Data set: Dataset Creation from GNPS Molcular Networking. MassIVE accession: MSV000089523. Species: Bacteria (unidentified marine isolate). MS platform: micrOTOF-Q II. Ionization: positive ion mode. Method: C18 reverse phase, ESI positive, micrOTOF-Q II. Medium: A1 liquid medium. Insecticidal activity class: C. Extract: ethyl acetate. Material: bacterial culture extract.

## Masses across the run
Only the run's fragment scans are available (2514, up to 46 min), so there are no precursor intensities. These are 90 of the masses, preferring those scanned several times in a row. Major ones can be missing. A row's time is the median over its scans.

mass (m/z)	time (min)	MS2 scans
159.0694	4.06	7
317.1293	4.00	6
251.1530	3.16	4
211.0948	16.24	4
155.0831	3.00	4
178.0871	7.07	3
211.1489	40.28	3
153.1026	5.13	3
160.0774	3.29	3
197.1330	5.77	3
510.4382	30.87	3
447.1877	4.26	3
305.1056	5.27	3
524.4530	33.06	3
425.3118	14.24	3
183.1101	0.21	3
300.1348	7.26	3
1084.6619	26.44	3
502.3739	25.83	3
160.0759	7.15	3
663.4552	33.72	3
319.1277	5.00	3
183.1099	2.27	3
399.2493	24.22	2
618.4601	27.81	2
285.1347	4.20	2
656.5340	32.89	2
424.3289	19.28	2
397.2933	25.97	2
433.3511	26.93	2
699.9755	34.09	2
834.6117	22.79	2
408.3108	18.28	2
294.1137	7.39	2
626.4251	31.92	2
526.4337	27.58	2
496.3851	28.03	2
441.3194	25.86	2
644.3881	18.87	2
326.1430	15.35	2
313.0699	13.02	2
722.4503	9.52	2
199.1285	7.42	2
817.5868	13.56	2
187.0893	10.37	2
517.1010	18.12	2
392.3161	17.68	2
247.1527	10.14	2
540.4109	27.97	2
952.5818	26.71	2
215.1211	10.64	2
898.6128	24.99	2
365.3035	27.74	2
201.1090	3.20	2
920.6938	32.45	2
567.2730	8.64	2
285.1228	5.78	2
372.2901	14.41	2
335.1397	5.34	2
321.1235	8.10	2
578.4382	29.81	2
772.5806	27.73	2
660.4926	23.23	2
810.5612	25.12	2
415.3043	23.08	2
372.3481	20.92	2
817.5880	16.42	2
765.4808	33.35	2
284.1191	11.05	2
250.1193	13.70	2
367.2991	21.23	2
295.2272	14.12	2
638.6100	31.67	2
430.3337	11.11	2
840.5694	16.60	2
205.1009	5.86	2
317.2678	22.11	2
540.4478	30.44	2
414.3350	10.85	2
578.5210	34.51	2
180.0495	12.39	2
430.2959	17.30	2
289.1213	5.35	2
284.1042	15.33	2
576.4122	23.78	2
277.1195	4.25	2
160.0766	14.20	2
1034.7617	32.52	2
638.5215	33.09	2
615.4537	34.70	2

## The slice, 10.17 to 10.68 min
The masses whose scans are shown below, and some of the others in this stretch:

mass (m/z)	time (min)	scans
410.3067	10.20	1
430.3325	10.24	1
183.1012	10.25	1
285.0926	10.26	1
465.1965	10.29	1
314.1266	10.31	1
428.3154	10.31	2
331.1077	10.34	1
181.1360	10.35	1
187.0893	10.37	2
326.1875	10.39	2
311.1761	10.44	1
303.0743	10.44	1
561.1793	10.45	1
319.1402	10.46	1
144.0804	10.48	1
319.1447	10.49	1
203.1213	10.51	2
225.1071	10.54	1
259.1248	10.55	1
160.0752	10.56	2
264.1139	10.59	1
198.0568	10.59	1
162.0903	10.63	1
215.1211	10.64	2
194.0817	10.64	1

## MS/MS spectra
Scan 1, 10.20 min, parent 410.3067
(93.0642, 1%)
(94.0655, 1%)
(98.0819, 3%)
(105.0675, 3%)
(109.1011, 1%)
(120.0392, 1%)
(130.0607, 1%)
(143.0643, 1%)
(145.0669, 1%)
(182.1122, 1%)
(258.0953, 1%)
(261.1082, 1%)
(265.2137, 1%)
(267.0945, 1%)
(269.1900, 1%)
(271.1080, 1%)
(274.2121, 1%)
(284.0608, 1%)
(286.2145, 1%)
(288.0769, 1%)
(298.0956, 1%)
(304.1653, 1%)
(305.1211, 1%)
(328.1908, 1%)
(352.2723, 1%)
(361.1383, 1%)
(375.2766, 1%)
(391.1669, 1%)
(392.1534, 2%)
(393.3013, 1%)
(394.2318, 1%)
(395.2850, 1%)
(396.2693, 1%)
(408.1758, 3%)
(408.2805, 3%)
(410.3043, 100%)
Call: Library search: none. No formula scored well. Fragments with one fitting formula: 109.1011 C8H13+, 94.0655 C6H8N+.

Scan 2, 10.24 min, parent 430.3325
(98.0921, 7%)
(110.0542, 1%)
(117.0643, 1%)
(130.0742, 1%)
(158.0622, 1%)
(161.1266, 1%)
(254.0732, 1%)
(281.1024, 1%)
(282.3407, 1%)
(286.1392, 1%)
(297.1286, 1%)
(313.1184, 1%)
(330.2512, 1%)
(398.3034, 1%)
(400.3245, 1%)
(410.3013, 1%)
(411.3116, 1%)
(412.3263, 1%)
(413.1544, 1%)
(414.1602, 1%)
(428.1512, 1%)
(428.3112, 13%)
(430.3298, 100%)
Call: Ion formula probably C27H44NO3+. This scan alone may not settle the call.

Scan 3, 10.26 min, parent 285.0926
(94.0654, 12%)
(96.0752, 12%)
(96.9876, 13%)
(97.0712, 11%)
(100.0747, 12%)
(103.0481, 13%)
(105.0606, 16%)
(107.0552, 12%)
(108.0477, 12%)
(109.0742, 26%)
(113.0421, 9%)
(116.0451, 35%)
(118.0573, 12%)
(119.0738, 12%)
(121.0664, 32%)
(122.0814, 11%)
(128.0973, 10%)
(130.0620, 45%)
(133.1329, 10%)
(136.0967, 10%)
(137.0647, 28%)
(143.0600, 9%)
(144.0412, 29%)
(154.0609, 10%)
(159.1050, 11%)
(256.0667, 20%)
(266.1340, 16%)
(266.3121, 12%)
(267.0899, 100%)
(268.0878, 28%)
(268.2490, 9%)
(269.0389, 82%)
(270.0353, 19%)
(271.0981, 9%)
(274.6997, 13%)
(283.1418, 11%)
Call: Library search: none. No formula scored well. Fragments with one fitting formula: 94.0654 C6H8N+.

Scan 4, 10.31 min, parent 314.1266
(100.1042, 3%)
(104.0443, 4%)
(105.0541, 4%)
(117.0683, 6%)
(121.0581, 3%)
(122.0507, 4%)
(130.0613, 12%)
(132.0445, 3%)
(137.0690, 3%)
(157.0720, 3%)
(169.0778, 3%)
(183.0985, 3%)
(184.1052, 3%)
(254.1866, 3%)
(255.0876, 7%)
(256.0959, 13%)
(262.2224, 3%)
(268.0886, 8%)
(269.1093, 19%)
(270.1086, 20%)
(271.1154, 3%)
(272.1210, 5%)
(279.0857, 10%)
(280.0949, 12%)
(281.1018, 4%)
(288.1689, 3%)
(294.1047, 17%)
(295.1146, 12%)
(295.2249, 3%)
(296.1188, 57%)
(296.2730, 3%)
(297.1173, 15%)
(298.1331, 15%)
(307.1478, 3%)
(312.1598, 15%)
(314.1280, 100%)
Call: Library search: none. No formula scored well. Mass differences fit H2O + NH3 to 279.0857. Fragments with one fitting formula: 105.0541 C4H9O3+.

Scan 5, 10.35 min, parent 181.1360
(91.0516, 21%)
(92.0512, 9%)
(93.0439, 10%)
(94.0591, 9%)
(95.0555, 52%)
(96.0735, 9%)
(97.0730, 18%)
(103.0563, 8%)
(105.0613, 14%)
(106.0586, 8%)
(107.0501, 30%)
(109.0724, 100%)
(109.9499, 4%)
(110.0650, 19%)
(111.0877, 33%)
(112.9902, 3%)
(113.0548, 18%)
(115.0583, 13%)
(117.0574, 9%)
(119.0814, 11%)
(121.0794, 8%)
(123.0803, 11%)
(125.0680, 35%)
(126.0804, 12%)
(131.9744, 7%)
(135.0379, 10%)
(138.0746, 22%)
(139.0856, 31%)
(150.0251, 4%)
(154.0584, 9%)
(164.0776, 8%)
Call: Ion formula probably C10H17N2O+. This scan alone may not settle the call. Some main peaks are unassigned, so the spectrum may be mixed.

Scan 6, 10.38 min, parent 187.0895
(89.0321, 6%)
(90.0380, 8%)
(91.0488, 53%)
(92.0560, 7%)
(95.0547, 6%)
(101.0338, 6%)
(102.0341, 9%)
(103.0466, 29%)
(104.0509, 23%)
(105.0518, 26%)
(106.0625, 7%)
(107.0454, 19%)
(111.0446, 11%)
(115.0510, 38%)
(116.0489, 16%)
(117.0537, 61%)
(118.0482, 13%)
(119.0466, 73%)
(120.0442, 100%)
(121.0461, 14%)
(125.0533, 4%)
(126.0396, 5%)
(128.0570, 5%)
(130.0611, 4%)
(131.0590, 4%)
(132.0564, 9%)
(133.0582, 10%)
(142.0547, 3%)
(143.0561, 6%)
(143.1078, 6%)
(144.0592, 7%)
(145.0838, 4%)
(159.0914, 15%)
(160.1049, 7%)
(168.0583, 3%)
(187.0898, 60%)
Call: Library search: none. No formula scored well.

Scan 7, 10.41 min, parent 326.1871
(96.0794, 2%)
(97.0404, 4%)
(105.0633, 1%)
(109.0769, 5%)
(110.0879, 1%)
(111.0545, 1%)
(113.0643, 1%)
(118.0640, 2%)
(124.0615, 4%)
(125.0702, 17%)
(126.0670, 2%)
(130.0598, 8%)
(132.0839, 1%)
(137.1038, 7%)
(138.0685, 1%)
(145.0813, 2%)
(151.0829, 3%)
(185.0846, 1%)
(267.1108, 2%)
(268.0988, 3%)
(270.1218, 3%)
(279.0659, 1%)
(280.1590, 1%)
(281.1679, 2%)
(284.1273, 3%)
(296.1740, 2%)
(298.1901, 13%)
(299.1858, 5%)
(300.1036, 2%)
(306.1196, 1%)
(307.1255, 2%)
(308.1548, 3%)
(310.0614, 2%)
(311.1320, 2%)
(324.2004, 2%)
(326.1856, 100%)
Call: Ion formula probably C19H24N3O2+. This scan alone may not settle the call.

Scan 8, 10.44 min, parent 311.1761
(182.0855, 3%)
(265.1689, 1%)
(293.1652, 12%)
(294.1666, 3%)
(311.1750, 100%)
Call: C19H23N2O2+; most likely C19H22N2O2 as [M+H]+. No structure assigned. This scan alone may not settle the call.
Possible structures for C19H22N2O2 [M+H]+ (probability): O=C(O)CCCCCCCc1nccc2c1[nH]c1ccccc12 (in silico), p=15%; 9-cyclopenta[f]indazol-3-ylnonanoic acid, O=C(O)CCCCCCCCC1=NN=c2cc3c(cc21)=CC=C3, p=11%; other, p=74%

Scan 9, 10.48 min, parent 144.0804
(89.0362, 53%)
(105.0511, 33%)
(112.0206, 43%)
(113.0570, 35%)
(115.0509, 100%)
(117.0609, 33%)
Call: Ion formula probably C10H10N+. May be an in-source fragment. Some main peaks are unassigned, so the spectrum may be mixed.

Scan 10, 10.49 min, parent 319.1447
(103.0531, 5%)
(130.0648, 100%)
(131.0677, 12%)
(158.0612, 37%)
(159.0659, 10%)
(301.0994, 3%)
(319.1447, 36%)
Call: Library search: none. Ranked ion formulas (unconfirmed): C12H23N4O4S+ 0.08. Fragments with one fitting formula: 130.0648 C9H8N+.

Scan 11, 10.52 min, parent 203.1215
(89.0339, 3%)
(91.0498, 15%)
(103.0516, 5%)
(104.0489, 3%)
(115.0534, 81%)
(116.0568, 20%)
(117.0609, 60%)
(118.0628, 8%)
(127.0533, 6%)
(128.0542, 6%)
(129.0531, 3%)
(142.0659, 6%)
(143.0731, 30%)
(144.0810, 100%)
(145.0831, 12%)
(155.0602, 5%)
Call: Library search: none. No formula scored well.

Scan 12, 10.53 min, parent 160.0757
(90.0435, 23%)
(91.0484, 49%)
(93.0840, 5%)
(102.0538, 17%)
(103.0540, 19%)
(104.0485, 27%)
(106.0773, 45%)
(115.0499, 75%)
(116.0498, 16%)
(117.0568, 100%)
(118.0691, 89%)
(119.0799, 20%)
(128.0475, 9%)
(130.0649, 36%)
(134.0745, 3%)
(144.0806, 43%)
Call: C10H10NO+; most likely C10H9NO as [M+H]+. No structure assigned.

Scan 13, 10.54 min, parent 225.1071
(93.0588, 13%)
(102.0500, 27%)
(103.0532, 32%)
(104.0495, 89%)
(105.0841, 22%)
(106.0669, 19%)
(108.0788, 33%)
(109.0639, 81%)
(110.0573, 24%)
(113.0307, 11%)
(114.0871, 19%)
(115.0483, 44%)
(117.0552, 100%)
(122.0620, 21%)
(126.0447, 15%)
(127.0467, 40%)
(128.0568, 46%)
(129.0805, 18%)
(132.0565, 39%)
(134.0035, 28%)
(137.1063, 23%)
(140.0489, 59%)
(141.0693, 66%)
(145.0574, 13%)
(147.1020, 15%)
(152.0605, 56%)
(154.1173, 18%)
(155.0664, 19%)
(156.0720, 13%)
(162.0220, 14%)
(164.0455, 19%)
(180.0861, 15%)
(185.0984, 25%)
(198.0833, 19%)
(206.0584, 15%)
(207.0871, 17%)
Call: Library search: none. No formula scored well. Fragments with one fitting formula: 104.0495 C7H6N+.

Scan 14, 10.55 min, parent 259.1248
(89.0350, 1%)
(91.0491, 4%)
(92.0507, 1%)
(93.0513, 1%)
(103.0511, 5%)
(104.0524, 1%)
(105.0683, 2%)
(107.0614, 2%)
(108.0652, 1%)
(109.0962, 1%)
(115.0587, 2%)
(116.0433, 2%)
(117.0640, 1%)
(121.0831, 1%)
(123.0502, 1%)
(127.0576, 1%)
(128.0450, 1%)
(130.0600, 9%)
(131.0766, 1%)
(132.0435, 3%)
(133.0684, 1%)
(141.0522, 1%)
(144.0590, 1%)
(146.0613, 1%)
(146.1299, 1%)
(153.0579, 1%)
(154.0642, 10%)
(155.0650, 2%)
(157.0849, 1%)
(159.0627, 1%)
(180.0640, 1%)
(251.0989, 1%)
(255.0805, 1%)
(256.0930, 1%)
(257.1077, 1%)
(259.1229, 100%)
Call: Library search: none. No formula scored well. Fragments with one fitting formula: 117.0640 C4H9N2O2+.

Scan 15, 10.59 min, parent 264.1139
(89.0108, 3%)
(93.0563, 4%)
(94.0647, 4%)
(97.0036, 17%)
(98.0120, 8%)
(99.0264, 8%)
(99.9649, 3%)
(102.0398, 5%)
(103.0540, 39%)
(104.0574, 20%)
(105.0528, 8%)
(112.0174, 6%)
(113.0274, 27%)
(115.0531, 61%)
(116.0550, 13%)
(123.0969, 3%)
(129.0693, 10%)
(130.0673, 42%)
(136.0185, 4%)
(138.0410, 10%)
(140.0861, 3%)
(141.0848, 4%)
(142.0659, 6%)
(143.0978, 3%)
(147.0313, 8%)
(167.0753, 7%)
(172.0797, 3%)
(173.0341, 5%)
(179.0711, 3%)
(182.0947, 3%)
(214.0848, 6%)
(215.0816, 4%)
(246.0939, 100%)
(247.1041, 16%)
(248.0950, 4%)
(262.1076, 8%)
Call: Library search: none. No formula scored well. Fragments with one fitting formula: 129.0693 C10H9+, 105.0528 C4H9O3+, 103.0540 C8H7+.

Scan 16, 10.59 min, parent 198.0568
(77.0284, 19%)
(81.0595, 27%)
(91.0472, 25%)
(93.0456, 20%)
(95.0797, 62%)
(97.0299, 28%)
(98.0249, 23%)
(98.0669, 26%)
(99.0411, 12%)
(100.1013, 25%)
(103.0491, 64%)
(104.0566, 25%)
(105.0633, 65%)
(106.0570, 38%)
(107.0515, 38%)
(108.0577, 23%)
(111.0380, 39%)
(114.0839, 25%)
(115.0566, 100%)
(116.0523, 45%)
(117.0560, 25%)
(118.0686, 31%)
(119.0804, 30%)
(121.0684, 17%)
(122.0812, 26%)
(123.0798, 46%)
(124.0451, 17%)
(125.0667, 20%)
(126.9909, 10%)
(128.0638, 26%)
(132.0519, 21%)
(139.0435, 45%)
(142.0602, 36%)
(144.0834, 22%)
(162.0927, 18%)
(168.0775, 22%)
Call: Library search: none. No formula scored well. Fragments with one fitting formula: 103.0491 C3H7N2O2+.

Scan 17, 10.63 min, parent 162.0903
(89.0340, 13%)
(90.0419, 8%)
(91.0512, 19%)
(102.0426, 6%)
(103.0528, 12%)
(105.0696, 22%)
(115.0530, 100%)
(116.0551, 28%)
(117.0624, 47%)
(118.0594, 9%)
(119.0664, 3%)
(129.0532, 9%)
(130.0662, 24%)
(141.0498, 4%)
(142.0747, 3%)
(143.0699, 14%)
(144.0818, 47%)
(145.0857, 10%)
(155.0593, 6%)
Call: Assigned ions: 115.0530 C9H7+, 105.0696 C8H9+. Ion formula probably C10H12NO+.

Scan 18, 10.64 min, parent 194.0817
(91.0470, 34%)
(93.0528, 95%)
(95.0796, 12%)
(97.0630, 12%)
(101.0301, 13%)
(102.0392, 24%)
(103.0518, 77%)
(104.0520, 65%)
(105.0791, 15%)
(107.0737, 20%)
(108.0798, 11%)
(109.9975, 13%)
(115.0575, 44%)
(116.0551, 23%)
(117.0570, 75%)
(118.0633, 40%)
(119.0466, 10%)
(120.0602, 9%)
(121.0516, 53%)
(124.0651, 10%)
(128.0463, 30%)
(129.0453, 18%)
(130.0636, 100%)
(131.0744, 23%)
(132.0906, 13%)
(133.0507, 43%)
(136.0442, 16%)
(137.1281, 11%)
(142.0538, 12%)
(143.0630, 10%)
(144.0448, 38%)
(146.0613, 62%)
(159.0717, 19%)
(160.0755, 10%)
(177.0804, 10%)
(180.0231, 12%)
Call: C10H12NO3+; most likely C10H11NO3 as [M+H]+. No structure assigned. Some main peaks are unassigned, so the spectrum may be mixed.

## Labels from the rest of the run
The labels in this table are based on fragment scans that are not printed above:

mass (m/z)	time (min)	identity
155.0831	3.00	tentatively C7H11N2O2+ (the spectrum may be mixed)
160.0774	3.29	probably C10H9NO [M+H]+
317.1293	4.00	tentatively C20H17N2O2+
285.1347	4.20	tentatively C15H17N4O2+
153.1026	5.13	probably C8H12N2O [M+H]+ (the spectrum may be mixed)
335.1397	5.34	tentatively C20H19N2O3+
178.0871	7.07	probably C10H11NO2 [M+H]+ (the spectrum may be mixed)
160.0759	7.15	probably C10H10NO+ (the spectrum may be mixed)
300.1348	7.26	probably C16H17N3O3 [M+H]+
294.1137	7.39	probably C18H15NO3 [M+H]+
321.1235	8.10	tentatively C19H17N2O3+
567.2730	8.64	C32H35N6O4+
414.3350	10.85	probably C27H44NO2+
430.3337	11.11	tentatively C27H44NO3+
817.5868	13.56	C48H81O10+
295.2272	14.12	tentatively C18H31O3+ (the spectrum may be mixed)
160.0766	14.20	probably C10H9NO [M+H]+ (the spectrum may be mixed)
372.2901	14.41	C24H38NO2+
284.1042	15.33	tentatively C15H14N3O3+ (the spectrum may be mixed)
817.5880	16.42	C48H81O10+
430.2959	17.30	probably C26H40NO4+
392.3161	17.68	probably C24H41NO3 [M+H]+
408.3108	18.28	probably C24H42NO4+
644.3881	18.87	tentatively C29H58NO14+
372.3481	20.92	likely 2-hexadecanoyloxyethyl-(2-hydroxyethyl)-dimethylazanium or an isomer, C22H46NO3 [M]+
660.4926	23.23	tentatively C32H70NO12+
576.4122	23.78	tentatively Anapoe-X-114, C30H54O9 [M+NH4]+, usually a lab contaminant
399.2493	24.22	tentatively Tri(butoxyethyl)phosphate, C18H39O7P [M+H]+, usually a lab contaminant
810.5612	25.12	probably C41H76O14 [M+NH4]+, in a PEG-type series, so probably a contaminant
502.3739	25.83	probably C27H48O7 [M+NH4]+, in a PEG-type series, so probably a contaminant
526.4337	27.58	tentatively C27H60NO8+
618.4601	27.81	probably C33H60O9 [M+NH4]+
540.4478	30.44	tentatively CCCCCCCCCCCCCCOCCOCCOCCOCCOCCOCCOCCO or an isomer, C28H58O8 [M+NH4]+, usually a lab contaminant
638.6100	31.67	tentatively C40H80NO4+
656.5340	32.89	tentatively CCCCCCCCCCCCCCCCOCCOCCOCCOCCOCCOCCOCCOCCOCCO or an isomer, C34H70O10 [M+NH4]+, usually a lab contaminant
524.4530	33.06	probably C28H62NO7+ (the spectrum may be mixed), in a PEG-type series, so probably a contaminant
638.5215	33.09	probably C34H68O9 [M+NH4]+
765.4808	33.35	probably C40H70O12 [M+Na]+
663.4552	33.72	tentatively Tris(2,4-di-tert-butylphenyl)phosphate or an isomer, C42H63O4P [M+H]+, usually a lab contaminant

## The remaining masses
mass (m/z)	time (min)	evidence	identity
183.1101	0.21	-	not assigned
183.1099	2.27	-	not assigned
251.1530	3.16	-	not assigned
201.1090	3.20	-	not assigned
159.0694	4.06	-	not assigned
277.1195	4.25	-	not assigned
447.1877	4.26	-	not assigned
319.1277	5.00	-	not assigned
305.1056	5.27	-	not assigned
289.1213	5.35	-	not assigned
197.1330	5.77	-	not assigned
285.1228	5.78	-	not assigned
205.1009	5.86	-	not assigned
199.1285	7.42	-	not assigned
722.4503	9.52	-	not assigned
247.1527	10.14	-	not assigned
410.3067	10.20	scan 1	not assigned
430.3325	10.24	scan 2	tentatively C27H44NO3+
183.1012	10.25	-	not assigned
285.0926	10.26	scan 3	not assigned
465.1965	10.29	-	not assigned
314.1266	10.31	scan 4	not assigned
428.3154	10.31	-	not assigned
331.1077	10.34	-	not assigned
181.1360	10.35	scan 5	tentatively C10H17N2O+ (the spectrum may be mixed)
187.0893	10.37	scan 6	not assigned
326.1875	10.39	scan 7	tentatively C19H24N3O2+
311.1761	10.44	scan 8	probably C19H22N2O2 [M+H]+
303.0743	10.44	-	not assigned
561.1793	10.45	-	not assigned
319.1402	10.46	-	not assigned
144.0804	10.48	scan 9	tentatively C10H10N+ (the spectrum may be mixed)
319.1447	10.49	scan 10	not assigned
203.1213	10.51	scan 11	not assigned
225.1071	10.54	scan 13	not assigned
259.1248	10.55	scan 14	not assigned
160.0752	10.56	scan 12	probably C10H9NO [M+H]+
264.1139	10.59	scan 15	not assigned
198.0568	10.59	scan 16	not assigned
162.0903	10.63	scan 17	tentatively C10H12NO+
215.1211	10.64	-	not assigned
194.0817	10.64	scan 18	probably C10H11NO3 [M+H]+ (the spectrum may be mixed)
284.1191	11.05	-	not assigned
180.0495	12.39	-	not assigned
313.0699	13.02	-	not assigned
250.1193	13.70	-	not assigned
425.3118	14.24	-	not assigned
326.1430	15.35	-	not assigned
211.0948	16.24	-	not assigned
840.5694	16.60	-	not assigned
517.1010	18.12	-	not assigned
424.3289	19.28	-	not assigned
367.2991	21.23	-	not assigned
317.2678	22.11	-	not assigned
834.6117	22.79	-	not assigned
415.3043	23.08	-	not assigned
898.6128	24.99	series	likely a PEG-type polymer or detergent, one of a series with steps of C2H4O
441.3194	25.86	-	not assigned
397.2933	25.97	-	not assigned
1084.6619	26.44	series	likely a PEG-type polymer or detergent, one of a series with steps of C2H4O
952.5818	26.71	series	likely a PEG-type polymer or detergent, one of a series with steps of C2H4O
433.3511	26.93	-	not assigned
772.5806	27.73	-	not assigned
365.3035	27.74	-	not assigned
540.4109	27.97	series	likely a PEG-type polymer or detergent, one of a series with steps of C2H4O
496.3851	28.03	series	likely a PEG-type polymer or detergent, one of a series with steps of C2H4O
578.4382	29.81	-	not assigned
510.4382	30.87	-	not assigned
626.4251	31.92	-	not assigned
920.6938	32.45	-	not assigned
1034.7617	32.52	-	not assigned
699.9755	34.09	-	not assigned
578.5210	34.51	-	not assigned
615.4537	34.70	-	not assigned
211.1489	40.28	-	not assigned